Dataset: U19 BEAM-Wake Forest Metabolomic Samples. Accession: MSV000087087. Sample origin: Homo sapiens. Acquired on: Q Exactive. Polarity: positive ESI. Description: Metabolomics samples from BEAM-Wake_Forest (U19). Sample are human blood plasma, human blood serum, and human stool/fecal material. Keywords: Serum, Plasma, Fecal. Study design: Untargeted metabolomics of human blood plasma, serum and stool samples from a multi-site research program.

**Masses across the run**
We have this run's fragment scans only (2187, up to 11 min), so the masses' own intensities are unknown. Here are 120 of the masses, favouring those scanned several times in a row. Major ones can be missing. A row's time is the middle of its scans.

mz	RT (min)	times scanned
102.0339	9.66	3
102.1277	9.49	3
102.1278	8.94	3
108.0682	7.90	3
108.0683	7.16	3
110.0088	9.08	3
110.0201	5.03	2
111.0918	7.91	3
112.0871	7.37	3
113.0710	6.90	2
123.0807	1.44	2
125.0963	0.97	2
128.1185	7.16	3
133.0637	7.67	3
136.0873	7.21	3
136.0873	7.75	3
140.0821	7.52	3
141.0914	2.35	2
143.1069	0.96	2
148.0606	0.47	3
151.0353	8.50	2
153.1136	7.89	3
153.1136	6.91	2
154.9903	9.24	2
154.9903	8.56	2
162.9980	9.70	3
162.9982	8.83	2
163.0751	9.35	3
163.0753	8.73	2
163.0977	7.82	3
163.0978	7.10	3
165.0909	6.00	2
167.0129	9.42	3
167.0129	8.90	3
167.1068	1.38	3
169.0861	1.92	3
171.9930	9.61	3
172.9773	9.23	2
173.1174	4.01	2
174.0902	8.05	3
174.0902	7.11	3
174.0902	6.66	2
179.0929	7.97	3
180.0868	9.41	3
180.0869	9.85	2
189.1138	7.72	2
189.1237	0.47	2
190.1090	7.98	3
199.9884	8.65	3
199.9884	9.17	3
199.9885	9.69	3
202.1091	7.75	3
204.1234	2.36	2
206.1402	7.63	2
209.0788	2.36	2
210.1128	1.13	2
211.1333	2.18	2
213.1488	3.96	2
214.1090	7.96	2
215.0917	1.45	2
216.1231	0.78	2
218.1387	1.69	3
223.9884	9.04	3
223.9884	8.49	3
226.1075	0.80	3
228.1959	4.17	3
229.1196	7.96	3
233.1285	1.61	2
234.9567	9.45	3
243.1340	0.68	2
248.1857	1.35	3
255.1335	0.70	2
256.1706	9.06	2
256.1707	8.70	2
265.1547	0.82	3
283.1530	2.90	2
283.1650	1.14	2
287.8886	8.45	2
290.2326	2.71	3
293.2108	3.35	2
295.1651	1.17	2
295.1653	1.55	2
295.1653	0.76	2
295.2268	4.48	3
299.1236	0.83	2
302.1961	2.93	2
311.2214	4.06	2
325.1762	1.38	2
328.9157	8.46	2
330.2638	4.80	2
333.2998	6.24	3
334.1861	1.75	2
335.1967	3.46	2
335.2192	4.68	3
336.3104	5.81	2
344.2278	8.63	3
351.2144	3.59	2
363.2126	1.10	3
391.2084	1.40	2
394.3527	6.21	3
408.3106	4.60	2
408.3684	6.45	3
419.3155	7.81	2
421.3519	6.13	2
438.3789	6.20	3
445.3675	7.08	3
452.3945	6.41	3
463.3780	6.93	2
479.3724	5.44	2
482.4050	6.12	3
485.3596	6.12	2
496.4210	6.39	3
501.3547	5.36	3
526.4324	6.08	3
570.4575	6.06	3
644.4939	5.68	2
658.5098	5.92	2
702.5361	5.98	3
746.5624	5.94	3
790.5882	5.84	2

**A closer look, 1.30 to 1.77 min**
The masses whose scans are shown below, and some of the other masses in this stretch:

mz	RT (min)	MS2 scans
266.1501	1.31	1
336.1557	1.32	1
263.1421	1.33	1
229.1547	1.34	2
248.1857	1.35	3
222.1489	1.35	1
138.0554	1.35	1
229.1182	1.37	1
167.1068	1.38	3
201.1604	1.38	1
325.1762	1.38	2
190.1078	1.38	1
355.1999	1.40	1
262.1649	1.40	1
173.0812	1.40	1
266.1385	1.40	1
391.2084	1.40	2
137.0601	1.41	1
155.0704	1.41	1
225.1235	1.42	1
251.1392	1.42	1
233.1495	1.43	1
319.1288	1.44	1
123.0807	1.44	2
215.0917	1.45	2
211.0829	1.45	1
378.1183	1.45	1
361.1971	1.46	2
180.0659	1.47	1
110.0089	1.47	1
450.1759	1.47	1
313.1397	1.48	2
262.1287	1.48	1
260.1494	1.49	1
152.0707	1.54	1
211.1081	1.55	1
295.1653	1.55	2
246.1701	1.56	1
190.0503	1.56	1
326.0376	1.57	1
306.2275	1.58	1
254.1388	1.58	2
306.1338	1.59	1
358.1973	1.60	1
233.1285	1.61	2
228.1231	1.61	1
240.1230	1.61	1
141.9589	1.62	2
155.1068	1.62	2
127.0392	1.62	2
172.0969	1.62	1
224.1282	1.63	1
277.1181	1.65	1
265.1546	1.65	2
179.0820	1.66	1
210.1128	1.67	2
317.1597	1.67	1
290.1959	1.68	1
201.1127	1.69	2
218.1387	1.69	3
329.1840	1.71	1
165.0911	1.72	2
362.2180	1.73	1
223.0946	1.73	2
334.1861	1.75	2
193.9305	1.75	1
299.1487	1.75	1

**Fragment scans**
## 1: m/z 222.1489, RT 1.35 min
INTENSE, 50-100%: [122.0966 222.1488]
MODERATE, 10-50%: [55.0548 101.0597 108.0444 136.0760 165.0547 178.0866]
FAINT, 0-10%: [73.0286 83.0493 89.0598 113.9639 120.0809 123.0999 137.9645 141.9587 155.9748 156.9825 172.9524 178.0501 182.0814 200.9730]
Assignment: The ion is C13H20NO2+. Confidence 0.98.
Fragment ions:
  222.1488 precursor
  178.0866 C10H12NO2+ (C3H8 lost)
  136.0760 C8H10NO+ (C5H10O lost)
  122.0966 C8H12N+
  120.0809 C8H10N+
  108.0444 C6H6NO+
  101.0597 C5H9O2+
  83.0493 C5H7O+
  73.0286 C3H5O2+
  55.0548 C4H7+

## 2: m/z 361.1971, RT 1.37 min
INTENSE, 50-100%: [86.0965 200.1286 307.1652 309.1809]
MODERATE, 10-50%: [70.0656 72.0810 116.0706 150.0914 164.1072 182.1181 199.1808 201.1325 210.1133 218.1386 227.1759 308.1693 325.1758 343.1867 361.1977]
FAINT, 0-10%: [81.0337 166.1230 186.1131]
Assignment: C16H29N2O7+; most likely C16H28N2O7 as [M+H]+. No structure assigned. Confidence 0.81.
Fragment ions:
  361.1977 precursor
  343.1867 C16H27N2O6+ (H2O lost)
  325.1758 C16H25N2O5+ (2 H2O lost)
  307.1652 C16H23N2O4+ (3 H2O lost)
  227.1759 C12H23N2O2+
  218.1386 C10H20NO4+
  210.1133 C11H16NO3+
  200.1286 C10H18NO3+
  199.1808 C11H23N2O+
  186.1131 C9H16NO3+
  182.1181 C10H16NO2+
  166.1230 C10H16NO+
  164.1072 C10H14NO+
  150.0914 C9H12NO+
  116.0706 C5H10NO2+
  86.0965 C5H12N+
  81.0337 C5H5O+
  72.0810 C4H10N+
  70.0656 C4H8N+

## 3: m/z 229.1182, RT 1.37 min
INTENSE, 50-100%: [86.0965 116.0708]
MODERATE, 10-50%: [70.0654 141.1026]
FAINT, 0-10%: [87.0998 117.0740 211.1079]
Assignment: C10H17N2O4+; most likely C10H16N2O4 as [M+H]+. No structure assigned. This scan alone may not settle the call. Confidence 0.75.
Fragment ions:
  211.1079 C10H15N2O3+ (H2O lost)
  141.1026 C7H13N2O+ (C3H4O3 lost)
  116.0708 C5H10NO2+
  86.0965 C5H12N+
  70.0654 C4H8N+

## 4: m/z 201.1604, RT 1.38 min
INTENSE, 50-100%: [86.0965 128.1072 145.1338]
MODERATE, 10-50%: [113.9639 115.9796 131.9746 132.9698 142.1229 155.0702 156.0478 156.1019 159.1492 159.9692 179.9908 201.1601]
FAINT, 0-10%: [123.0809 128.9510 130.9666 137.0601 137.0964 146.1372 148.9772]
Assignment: C10H21N2O2+; most likely C10H20N2O2 as [M+H]+. No structure assigned. Confidence 0.94.
Chance of each structure for C10H20N2O2 [M+H]+:
  13% CCC(=O)NCCCCCNC(C)=O (in silico)
  87% not listed
Fragment ions:
  201.1601 precursor
  159.1492 C8H19N2O+ (C2H2O lost)
  156.1019 C8H14NO2+ (C2H7N lost)
  145.1338 C7H17N2O+ (C3H4O lost)
  142.1229 C8H16NO+ (C2H5NO lost)
  137.0964 C9H13O+
  128.1072 C7H14NO+ (C3H7NO lost)
  123.0809 C8H11O+
  86.0965 C5H12N+

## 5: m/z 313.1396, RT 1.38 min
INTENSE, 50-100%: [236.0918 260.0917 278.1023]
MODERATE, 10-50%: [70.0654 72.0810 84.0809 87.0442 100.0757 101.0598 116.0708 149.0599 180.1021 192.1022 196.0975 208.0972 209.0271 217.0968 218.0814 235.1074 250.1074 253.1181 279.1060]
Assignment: The ion is C14H21N2O6+. Confidence 0.93.
Fragment ions:
  278.1023 C14H16NO5+ (H2O + NH3 lost)
  260.0917 C14H14NO4+ (2 H2O + NH3 lost)
  253.1181 C12H17N2O4+ (C2H4O2 lost)
  250.1074 C13H16NO4+ (CH5NO2 lost)
  236.0918 C12H14NO4+ (C2H7NO2 lost)
  235.1074 C12H15N2O3+ (C2H6O3 lost)
  218.0814 C12H12NO3+
  217.0968 C12H13N2O2+
  208.0972 C11H14NO3+
  196.0975 C10H14NO3+
  192.1022 C11H14NO2+
  180.1021 C10H14NO2+
  149.0599 C9H9O2+
  116.0708 C5H10NO2+
  101.0598 C5H9O2+
  100.0757 C5H10NO+
  87.0442 C4H7O2+
  84.0809 C5H10N+
  72.0810 C4H10N+
  70.0654 C4H8N+

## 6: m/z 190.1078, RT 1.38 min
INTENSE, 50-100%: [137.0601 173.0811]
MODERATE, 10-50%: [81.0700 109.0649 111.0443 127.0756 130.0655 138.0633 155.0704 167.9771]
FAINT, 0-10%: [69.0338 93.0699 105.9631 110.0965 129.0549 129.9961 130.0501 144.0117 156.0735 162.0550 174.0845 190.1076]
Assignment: The ion is C8H16NO4+. Confidence 1.00.
Fragment ions:
  190.1076 precursor
  173.0811 C8H13O4+ (NH3 lost)
  155.0704 C8H11O3+ (H2O + NH3 lost)
  137.0601 C8H9O2+ (2 H2O + NH3 lost)
  129.0549 C6H9O3+ (C2H7NO lost)
  127.0756 C7H11O2+ (CH5NO2 lost)
  111.0443 C6H7O2+
  109.0649 C7H9O+
  93.0699 C7H9+
  81.0700 C6H9+
  69.0338 C4H5O+

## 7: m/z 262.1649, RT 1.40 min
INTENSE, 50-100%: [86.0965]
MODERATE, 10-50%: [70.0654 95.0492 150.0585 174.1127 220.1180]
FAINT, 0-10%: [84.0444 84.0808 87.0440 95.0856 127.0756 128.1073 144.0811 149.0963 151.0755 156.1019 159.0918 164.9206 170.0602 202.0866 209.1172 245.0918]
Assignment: The ion is C12H24NO5+. Confidence 0.95.
Fragment ions:
  220.1180 C9H18NO5+ (C3H6 lost)
  209.1172 C12H17O3+ (2 H2O + NH3 lost)
  174.1127 C8H16NO3+ (C4H8O2 lost)
  156.1019 C8H14NO2+
  151.0755 C9H11O2+
  149.0963 C10H13O+
  144.0811 C10H10N+
  128.1073 C7H14NO+
  127.0756 C7H11O2+
  95.0856 C7H11+
  95.0492 C6H7O+
  87.0440 C4H7O2+
  86.0965 C5H12N+
  84.0808 C5H10N+
  84.0444 C4H6NO+
  70.0654 C4H8N+

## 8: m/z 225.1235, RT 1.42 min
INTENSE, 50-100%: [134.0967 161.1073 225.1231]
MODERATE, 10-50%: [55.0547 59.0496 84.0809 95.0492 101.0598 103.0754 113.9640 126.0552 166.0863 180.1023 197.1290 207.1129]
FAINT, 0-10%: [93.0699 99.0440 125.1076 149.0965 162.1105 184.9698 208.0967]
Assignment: The ion is C11H17N2O3+. Confidence 0.98.
Fragment ions:
  225.1231 precursor
  208.0967 C11H14NO3+ (NH3 lost)
  207.1129 C11H15N2O2+ (H2O lost)
  197.1290 C10H17N2O2+ (CO lost)
  180.1023 C10H14NO2+ (CH3NO lost)
  166.0863 C9H12NO2+ (C2H5NO lost)
  161.1073 C10H13N2+ (CH2O2 + H2O lost)
  149.0965 C10H13O+ (CH4N2O2 lost)
  134.0967 C9H12N+ (C2H5NO3 lost)
  126.0552 C6H8NO2+ (C5H9NO lost)
  125.1076 C7H13N2+
  103.0754 C5H11O2+
  101.0598 C5H9O2+
  99.0440 C5H7O2+
  95.0492 C6H7O+
  93.0699 C7H9+
  84.0809 C5H10N+
  59.0496 C3H7O+
  55.0547 C4H7+

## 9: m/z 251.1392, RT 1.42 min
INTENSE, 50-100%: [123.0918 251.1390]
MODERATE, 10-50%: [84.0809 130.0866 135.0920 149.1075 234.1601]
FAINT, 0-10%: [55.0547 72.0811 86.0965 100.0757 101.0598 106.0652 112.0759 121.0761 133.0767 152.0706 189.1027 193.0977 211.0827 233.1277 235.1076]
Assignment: C13H19N2O3+; most likely C13H18N2O3 as [M+H]+. No structure assigned. Confidence 0.85.
Fragment ions:
  251.1390 precursor
  235.1076 C12H15N2O3+ (CH4 lost)
  193.0977 C10H13N2O2+ (C3H6O lost)
  189.1027 C11H13N2O+ (C2H6O2 lost)
  152.0706 C8H10NO2+ (C5H9NO lost)
  149.1075 C9H13N2+
  135.0920 C8H11N2+
  133.0767 C8H9N2+
  130.0866 C6H12NO2+
  123.0918 C7H11N2+
  121.0761 C7H9N2+
  112.0759 C6H10NO+
  106.0652 C7H8N+
  101.0598 C5H9O2+
  100.0757 C5H10NO+
  86.0965 C5H12N+
  84.0809 C5H10N+
  72.0811 C4H10N+
  55.0547 C4H7+

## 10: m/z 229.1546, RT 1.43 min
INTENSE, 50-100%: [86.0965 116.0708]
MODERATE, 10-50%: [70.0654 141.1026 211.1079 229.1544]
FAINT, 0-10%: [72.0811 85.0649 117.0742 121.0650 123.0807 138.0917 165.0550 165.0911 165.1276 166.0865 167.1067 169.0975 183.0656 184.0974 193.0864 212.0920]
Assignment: C11H21N2O3+; most likely C11H20N2O3 as [M+H]+. No structure assigned. Confidence 0.90.
Fragment ions:
  229.1544 precursor
  184.0974 C9H14NO3+ (C2H7N lost)
  169.0975 C8H13N2O2+ (C3H8O lost)
  167.1067 C10H15O2+ (CH6N2O lost)
  166.0865 C9H12NO2+
  165.0911 C10H13O2+
  141.1026 C7H13N2O+ (C4H8O2 lost)
  138.0917 C8H12NO+ (C3H9NO2 lost)
  123.0807 C8H11O+
  121.0650 C8H9O+
  116.0708 C5H10NO2+
  86.0965 C5H12N+
  85.0649 C5H9O+
  72.0811 C4H10N+
  70.0654 C4H8N+

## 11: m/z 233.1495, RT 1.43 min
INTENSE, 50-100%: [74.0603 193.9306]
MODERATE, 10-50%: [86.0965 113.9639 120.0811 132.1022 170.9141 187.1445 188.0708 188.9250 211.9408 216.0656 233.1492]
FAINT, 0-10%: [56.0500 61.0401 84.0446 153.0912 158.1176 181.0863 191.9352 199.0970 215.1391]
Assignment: C10H21N2O4+; most likely C10H20N2O4 as [M+H]+. No structure assigned. Confidence 0.95. Class: Carboxylic acids and derivatives.
Chance of each structure for C10H20N2O4 [M+H]+:
  9% Threonylleucine, CC(C)CC(NC(=O)C(N)C(C)O)C(=O)O
  5% Thr-Ile, CCC(C)C(NC(=O)C(N)C(C)O)C(=O)O
  86% not listed
Fragment ions:
  233.1492 precursor
  215.1391 C10H19N2O3+ (H2O lost)
  187.1445 C9H19N2O2+ (CH2O2 lost)
  158.1176 C8H16NO2+ (C2H5NO2 lost)
  153.0912 C9H13O2+
  132.1022 C6H14NO2+
  120.0811 C8H10N+
  86.0965 C5H12N+
  84.0446 C4H6NO+
  74.0603 C3H8NO+
  56.0500 C3H6N+

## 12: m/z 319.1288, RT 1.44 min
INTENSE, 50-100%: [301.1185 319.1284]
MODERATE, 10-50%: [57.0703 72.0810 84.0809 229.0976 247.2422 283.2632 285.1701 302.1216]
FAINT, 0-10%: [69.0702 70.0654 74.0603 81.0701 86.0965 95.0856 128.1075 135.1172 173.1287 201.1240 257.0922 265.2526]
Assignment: Tentative composition C16H19N2O5+. This scan alone may not settle the call. Confidence 0.80.
Chance of each structure for C16H18N2O5 [M+H]+:
  7% OCc1cc2c([nH]c3ccccc32)c(C(O)C(O)C(O)CO)n1
  3% 1-(1H-perimidin-2-yl)pentane-1,2,3,4,5-pentol, OCC(O)C(O)C(O)C(O)C1=Nc2cccc3cccc(c23)N1
  90% not listed
Fragment ions:
  319.1284 precursor
  301.1185 C16H17N2O4+ (H2O lost)
  257.0922 C14H13N2O3+ (C2H6O2 lost)
  229.0976 C13H13N2O2+ (C3H6O3 lost)
  135.1172 C10H15+
  128.1075 C7H14NO+
  95.0856 C7H11+
  86.0965 C5H12N+
  84.0809 C5H10N+
  81.0701 C6H9+
  74.0603 C3H8NO+
  72.0810 C4H10N+
  70.0654 C4H8N+
  69.0702 C5H9+
  57.0703 C4H9+

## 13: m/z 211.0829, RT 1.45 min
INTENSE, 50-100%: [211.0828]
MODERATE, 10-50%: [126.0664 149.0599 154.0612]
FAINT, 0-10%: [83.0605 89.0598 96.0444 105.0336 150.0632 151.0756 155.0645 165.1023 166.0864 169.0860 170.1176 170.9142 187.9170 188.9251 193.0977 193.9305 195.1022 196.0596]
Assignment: C8H11N4O3+; most likely C8H10N4O3 as [M+H]+. No structure assigned. Confidence 0.98.
Chance of each structure for C8H10N4O3 [M+H]+:
  42% 1,3,7-trimethyluric acid, Cn1c(=O)c2c(nc(O)n2C)n(C)c1=O
  12% 1,7,9-trimethyl-3H-purine-2,6,8-trione, Cn1c(=O)[nH]c2c(c1=O)n(C)c(=O)n2C
  10% 1,3,9-trimethyluric acid, Cn1c(=O)c2[nH]c(=O)n(C)c2n(C)c1=O
  36% not listed
Fragment ions:
  211.0828 precursor
  154.0612 C6H8N3O2+ (C2H3NO lost)
  126.0664 C5H8N3O+ (C3H3NO2 lost)
  96.0444 C5H6NO+
  83.0605 C4H7N2+

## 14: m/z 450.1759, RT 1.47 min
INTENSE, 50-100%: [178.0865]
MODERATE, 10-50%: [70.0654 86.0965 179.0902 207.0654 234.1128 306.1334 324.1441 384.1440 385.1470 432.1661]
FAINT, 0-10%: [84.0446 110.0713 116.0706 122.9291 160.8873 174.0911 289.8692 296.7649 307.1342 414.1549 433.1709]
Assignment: Tentative composition C22H28NO9+. Confidence 0.83.
Fragment ions:
  432.1661 C22H26NO8+ (H2O lost)
  414.1549 C22H24NO7+ (2 H2O lost)
  384.1440 C21H22NO6+
  324.1441 C16H22NO6+
  306.1334 C16H20NO5+
  234.1128 C13H16NO3+
  207.0654 C11H11O4+
  178.0865 C10H12NO2+
  174.0911 C11H12NO+
  116.0706 C5H10NO2+
  86.0965 C5H12N+
  84.0446 C4H6NO+
  70.0654 C4H8N+

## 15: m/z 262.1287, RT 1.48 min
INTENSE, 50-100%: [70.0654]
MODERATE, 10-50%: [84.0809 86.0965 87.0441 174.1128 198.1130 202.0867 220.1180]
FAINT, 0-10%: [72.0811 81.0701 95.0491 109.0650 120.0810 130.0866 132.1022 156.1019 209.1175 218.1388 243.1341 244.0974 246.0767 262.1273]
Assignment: C11H20NO6+; most likely C11H19NO6 as [M+H]+. No structure assigned. Confidence 0.96.
Fragment ions:
  262.1273 precursor
  220.1180 C9H18NO5+ (C2H2O lost)
  218.1388 C10H20NO4+ (CO2 lost)
  198.1130 C10H16NO3+ (CH2O2 + H2O lost)
  174.1128 C8H16NO3+ (C3H4O3 lost)
  156.1019 C8H14NO2+
  132.1022 C6H14NO2+
  130.0866 C6H12NO2+
  120.0810 C8H10N+
  109.0650 C7H9O+
  95.0491 C6H7O+
  87.0441 C4H7O2+
  86.0965 C5H12N+
  84.0809 C5H10N+
  81.0701 C6H9+
  72.0811 C4H10N+
  70.0654 C4H8N+

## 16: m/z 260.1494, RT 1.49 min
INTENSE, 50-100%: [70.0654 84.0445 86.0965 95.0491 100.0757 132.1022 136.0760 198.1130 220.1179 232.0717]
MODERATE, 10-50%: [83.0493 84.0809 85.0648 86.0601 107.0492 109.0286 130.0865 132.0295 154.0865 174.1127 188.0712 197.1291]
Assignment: C12H22NO5+; most likely C12H21NO5 as [M+H]+. No structure assigned. Confidence 0.93.
Fragment ions:
  220.1179 C9H18NO5+ (C3H4 lost)
  198.1130 C10H16NO3+ (C2H6O2 lost)
  174.1127 C8H16NO3+ (C4H6O2 lost)
  154.0865 C8H12NO2+
  136.0760 C8H10NO+
  132.1022 C6H14NO2+
  132.0295 C4H6NO4+
  130.0865 C6H12NO2+
  109.0286 C6H5O2+
  107.0492 C7H7O+
  100.0757 C5H10NO+
  95.0491 C6H7O+
  86.0965 C5H12N+
  86.0601 C4H8NO+
  85.0648 C5H9O+
  84.0809 C5H10N+
  84.0445 C4H6NO+
  83.0493 C5H7O+
  70.0654 C4H8N+

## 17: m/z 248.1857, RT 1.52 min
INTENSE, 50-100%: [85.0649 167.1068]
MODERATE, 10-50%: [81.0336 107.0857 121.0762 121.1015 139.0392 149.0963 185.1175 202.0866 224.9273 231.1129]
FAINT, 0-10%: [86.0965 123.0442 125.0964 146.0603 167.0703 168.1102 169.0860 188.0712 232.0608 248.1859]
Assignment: C12H26NO4+; most likely C12H22O4 as [M+NH4]+. No structure assigned. Confidence 0.89.
Fragment ions:
  248.1859 precursor
  185.1175 C10H17O3+
  167.1068 C10H15O2+
  149.0963 C10H13O+
  125.0964 C8H13O+
  123.0442 C7H7O2+
  121.1015 C9H13+
  107.0857 C8H11+
  85.0649 C5H9O+
  81.0336 C5H5O+

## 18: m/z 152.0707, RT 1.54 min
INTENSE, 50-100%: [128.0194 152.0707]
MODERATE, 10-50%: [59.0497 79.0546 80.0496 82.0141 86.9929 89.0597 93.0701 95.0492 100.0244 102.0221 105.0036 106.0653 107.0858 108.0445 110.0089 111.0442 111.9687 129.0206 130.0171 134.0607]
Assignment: C8H10NO2+; most likely C8H9NO2 as [M+H]+. No structure assigned.

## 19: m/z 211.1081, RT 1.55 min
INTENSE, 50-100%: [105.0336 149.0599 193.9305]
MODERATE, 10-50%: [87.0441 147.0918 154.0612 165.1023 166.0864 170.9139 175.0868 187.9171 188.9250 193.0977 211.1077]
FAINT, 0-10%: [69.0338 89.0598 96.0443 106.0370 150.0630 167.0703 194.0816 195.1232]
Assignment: The ion is C10H15N2O3+. Confidence 0.99.
Chance of each structure:
  8% 2-amino-4-oxo-4-phenylbutanoic acid, NC(CC(=O)c1ccccc1)C(=O)O as [M+NH4]+
  7% Pelopurin A, O=C1C2CCCN2C(=O)C2(O)CCCN12 as [M+H]+
  85% not listed
Fragment ions:
  211.1077 precursor
  194.0816 C10H12NO3+ (NH3 lost)
  193.0977 C10H13N2O2+ (H2O lost)
  175.0868 C10H11N2O+ (2 H2O lost)
  167.0703 C9H11O3+ (CH4N2 lost)
  166.0864 C9H12NO2+ (CH3NO lost)
  165.1023 C9H13N2O+ (CH2O2 lost)
  149.0599 C9H9O2+ (CH6N2O lost)
  147.0918 C9H11N2+ (CH2O2 + H2O lost)
  105.0336 C7H5O+
  96.0443 C5H6NO+
  89.0598 C4H9O2+
  87.0441 C4H7O2+
  69.0338 C4H5O+

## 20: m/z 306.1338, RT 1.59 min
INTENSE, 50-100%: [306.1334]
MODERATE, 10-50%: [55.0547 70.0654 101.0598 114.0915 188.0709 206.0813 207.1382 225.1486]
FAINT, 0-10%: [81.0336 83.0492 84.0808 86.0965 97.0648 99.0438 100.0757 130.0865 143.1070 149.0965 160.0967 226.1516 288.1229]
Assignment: C16H20NO5+; most likely C16H19NO5 as [M+H]+. No structure assigned. Confidence 0.72.
Fragment ions:
  306.1334 precursor
  288.1229 C16H18NO4+ (H2O lost)
  207.1382 C13H19O2+ (C3HNO3 lost)
  206.0813 C11H12NO3+
  188.0709 C11H10NO2+
  160.0967 C7H14NO3+
  149.0965 C10H13O+
  143.1070 C8H15O2+
  130.0865 C6H12NO2+
  114.0915 C6H12NO+
  101.0598 C5H9O2+
  100.0757 C5H10NO+
  99.0438 C5H7O2+
  97.0648 C6H9O+
  86.0965 C5H12N+
  84.0808 C5H10N+
  83.0492 C5H7O+
  81.0336 C5H5O+
  70.0654 C4H8N+
  55.0547 C4H7+

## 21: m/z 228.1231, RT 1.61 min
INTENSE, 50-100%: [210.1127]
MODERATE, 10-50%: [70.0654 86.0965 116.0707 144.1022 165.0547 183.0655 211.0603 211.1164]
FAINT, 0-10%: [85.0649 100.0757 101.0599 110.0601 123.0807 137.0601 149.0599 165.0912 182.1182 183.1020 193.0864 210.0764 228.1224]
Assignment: C11H18NO4+; most likely C11H17NO4 as [M+H]+. No structure assigned. Confidence 0.85.
Fragment ions:
  228.1224 precursor
  210.1127 C11H16NO3+ (H2O lost)
  193.0864 C11H13O3+ (H2O + NH3 lost)
  183.1020 C10H15O3+ (CH3NO lost)
  183.0655 C9H11O4+ (C2H7N lost)
  182.1182 C10H16NO2+ (CH2O2 lost)
  165.0912 C10H13O2+ (CH5NO2 lost)
  165.0547 C9H9O3+
  149.0599 C9H9O2+
  144.1022 C7H14NO2+ (C4H4O2 lost)
  137.0601 C8H9O2+ (C3H9NO2 lost)
  123.0807 C8H11O+
  116.0707 C5H10NO2+
  110.0601 C6H8NO+
  101.0599 C5H9O2+
  100.0757 C5H10NO+
  86.0965 C5H12N+
  85.0649 C5H9O+
  70.0654 C4H8N+

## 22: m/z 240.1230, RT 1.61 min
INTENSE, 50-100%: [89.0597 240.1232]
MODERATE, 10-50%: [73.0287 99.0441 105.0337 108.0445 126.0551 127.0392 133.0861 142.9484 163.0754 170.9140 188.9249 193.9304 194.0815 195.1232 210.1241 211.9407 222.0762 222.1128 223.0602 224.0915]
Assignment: The ion is C12H18NO4+. Confidence 0.93.
Fragment ions:
  240.1232 precursor
  224.0915 C11H14NO4+ (CH4 lost)
  222.1128 C12H16NO3+ (H2O lost)
  194.0815 C10H12NO3+ (C2H6O lost)
  163.0754 C10H11O2+ (C2H7NO2 lost)
  133.0861 C6H13O3+
  127.0392 C6H7O3+
  126.0551 C6H8NO2+
  108.0445 C6H6NO+
  105.0337 C7H5O+
  99.0441 C5H7O2+
  89.0597 C4H9O2+
  73.0287 C3H5O2+

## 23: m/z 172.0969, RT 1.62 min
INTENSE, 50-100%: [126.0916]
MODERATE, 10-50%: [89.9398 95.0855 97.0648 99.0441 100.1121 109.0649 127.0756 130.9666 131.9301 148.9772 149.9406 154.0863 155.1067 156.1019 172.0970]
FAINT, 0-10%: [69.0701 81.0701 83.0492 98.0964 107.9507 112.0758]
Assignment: The ion is C8H14NO3+. Confidence 0.98.
Fragment ions:
  172.0970 precursor
  154.0863 C8H12NO2+ (H2O lost)
  127.0756 C7H11O2+ (CH3NO lost)
  126.0916 C7H12NO+ (CH2O2 lost)
  112.0758 C6H10NO+ (C2H4O2 lost)
  109.0649 C7H9O+ (CH5NO2 lost)
  100.1121 C6H14N+ (C2O3 lost)
  99.0441 C5H7O2+ (C3H7NO lost)
  98.0964 C6H12N+ (C2H2O3 lost)
  97.0648 C6H9O+ (C2H5NO2 lost)
  95.0855 C7H11+ (CH3NO3 lost)
  83.0492 C5H7O+ (C3H7NO2 lost)
  81.0701 C6H9+ (C2H5NO3 lost)
  69.0701 C5H9+

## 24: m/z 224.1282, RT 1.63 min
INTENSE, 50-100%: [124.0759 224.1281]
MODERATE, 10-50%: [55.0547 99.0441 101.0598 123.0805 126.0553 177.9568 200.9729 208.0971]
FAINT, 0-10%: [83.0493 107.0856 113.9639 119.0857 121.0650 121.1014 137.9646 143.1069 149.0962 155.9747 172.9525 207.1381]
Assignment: The ion is C12H18NO3+. Confidence 0.99.
Fragment ions:
  224.1281 precursor
  208.0971 C11H14NO3+ (CH4 lost)
  149.0962 C10H13O+ (C2H5NO2 lost)
  143.1069 C8H15O2+ (C4H3NO lost)
  126.0553 C6H8NO2+ (C6H10O lost)
  124.0759 C7H10NO+
  123.0805 C8H11O+
  121.1014 C9H13+
  121.0650 C8H9O+
  119.0857 C9H11+
  107.0856 C8H11+
  101.0598 C5H9O2+
  99.0441 C5H7O2+
  83.0493 C5H7O+
  55.0547 C4H7+

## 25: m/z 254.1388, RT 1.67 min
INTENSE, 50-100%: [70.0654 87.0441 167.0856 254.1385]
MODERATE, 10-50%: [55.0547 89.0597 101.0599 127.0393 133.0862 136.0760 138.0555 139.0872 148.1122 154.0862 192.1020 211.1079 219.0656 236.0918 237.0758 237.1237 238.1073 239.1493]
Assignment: Tentative composition C13H20NO4+. Confidence 0.57.
Fragment ions:
  254.1385 precursor
  238.1073 C12H16NO4+ (CH4 lost)
  192.1020 C11H14NO2+ (C2H6O2 lost)
  154.0862 C8H12NO2+
  148.1122 C10H14N+
  138.0555 C7H8NO2+
  136.0760 C8H10NO+
  133.0862 C6H13O3+
  127.0393 C6H7O3+
  101.0599 C5H9O2+
  89.0597 C4H9O2+
  87.0441 C4H7O2+
  70.0654 C4H8N+
  55.0547 C4H7+

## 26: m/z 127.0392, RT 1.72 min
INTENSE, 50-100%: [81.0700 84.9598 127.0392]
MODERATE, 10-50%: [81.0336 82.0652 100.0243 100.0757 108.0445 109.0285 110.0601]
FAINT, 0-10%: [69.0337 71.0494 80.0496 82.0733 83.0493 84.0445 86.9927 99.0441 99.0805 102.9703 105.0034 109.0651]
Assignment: Tentative composition C6H7O3+. This scan alone may not settle the call. Some main peaks are unassigned, so the spectrum may be mixed.

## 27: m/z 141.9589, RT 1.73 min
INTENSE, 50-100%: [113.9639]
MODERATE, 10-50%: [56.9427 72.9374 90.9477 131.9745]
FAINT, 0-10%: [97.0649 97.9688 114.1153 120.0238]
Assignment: Reads as inorganic or metal-containing ion. Confidence 0.80.

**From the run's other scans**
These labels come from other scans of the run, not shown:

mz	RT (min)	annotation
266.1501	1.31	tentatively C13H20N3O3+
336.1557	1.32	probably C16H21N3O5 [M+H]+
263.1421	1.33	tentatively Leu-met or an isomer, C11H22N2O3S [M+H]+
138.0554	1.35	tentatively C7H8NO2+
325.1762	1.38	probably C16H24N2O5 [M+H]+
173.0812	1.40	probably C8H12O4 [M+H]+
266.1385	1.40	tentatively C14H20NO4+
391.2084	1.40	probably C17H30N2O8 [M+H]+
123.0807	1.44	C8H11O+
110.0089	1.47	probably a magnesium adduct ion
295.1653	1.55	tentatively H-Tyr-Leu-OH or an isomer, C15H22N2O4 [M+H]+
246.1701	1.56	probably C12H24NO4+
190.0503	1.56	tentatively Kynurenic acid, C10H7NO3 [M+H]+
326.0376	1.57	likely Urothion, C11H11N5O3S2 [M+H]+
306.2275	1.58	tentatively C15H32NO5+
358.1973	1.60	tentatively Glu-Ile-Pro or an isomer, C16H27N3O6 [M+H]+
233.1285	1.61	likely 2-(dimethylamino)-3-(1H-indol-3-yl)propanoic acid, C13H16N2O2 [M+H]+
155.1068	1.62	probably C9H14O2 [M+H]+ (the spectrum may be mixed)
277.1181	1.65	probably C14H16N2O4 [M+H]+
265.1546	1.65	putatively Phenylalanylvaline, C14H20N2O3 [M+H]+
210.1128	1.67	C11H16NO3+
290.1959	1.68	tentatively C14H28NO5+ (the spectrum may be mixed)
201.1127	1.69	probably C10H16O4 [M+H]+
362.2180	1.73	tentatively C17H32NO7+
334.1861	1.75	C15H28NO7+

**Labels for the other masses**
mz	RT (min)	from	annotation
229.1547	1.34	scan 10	probably C11H20N2O3 [M+H]+
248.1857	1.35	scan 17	probably C12H22O4 [M+NH4]+
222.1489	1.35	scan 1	C13H20NO2+
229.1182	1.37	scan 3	probably C10H16N2O4 [M+H]+
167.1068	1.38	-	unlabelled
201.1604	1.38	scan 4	probably C10H20N2O2 [M+H]+
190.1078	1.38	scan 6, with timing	probably [M+NH4]+ of the molecule that gives 173.0812 (C8H12O4)
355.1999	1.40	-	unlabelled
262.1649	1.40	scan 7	C12H24NO5+
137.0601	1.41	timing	probably [M+H-2H2O]+ of the molecule that gives 173.0812 (C8H12O4)
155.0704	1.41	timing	probably [M+H-H2O]+ of the molecule that gives 173.0812 (C8H12O4)
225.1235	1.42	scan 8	C11H17N2O3+
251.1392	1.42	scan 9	probably C13H18N2O3 [M+H]+
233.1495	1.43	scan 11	probably C10H20N2O4 [M+H]+
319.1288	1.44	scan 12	tentatively C16H19N2O5+
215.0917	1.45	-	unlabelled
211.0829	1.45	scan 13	probably C8H10N4O3 [M+H]+
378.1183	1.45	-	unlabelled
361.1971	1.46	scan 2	probably C16H28N2O7 [M+H]+
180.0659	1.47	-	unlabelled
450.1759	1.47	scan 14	tentatively C22H28NO9+
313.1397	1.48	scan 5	C14H21N2O6+
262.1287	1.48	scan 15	probably C11H19NO6 [M+H]+
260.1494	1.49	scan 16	probably C12H21NO5 [M+H]+
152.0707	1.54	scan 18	probably C8H9NO2 [M+H]+
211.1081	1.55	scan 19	C10H15N2O3+
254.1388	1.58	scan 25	tentatively C13H20NO4+
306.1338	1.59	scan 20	probably C16H19NO5 [M+H]+
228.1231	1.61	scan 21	probably C11H17NO4 [M+H]+
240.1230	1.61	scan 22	C12H18NO4+
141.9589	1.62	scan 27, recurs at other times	probably an inorganic or metal-containing ion (perhaps background, or a peak's tail)
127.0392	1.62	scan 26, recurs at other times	tentatively C6H7O3+ (the spectrum may be mixed) (perhaps background, or a peak's tail)
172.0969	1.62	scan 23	C8H14NO3+
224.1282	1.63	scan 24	C12H18NO3+
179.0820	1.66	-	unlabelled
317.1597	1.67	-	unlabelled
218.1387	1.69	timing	probably [M+NH4]+ of the molecule that gives 201.1127 (C10H16O4)
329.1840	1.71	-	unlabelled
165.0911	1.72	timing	probably [M+H-2H2O]+ of the molecule that gives 201.1127 (C10H16O4)
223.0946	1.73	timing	probably [M+Na]+ of the molecule that gives 201.1127 (C10H16O4)
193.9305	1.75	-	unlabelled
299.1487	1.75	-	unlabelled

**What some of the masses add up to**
- At 1.40 min, 4 masses probably come from one molecule, C8H12O4: 173.0812 [M+H]+, 190.1078 [M+NH4]+, 155.0704 [M+H-H2O]+ and 137.0601 [M+H-2H2O]+.
- At 1.69 min, 4 masses probably come from one molecule, C10H16O4: 201.1127 [M+H]+, 223.0946 [M+Na]+, 218.1387 [M+NH4]+ and 165.0911 [M+H-2H2O]+.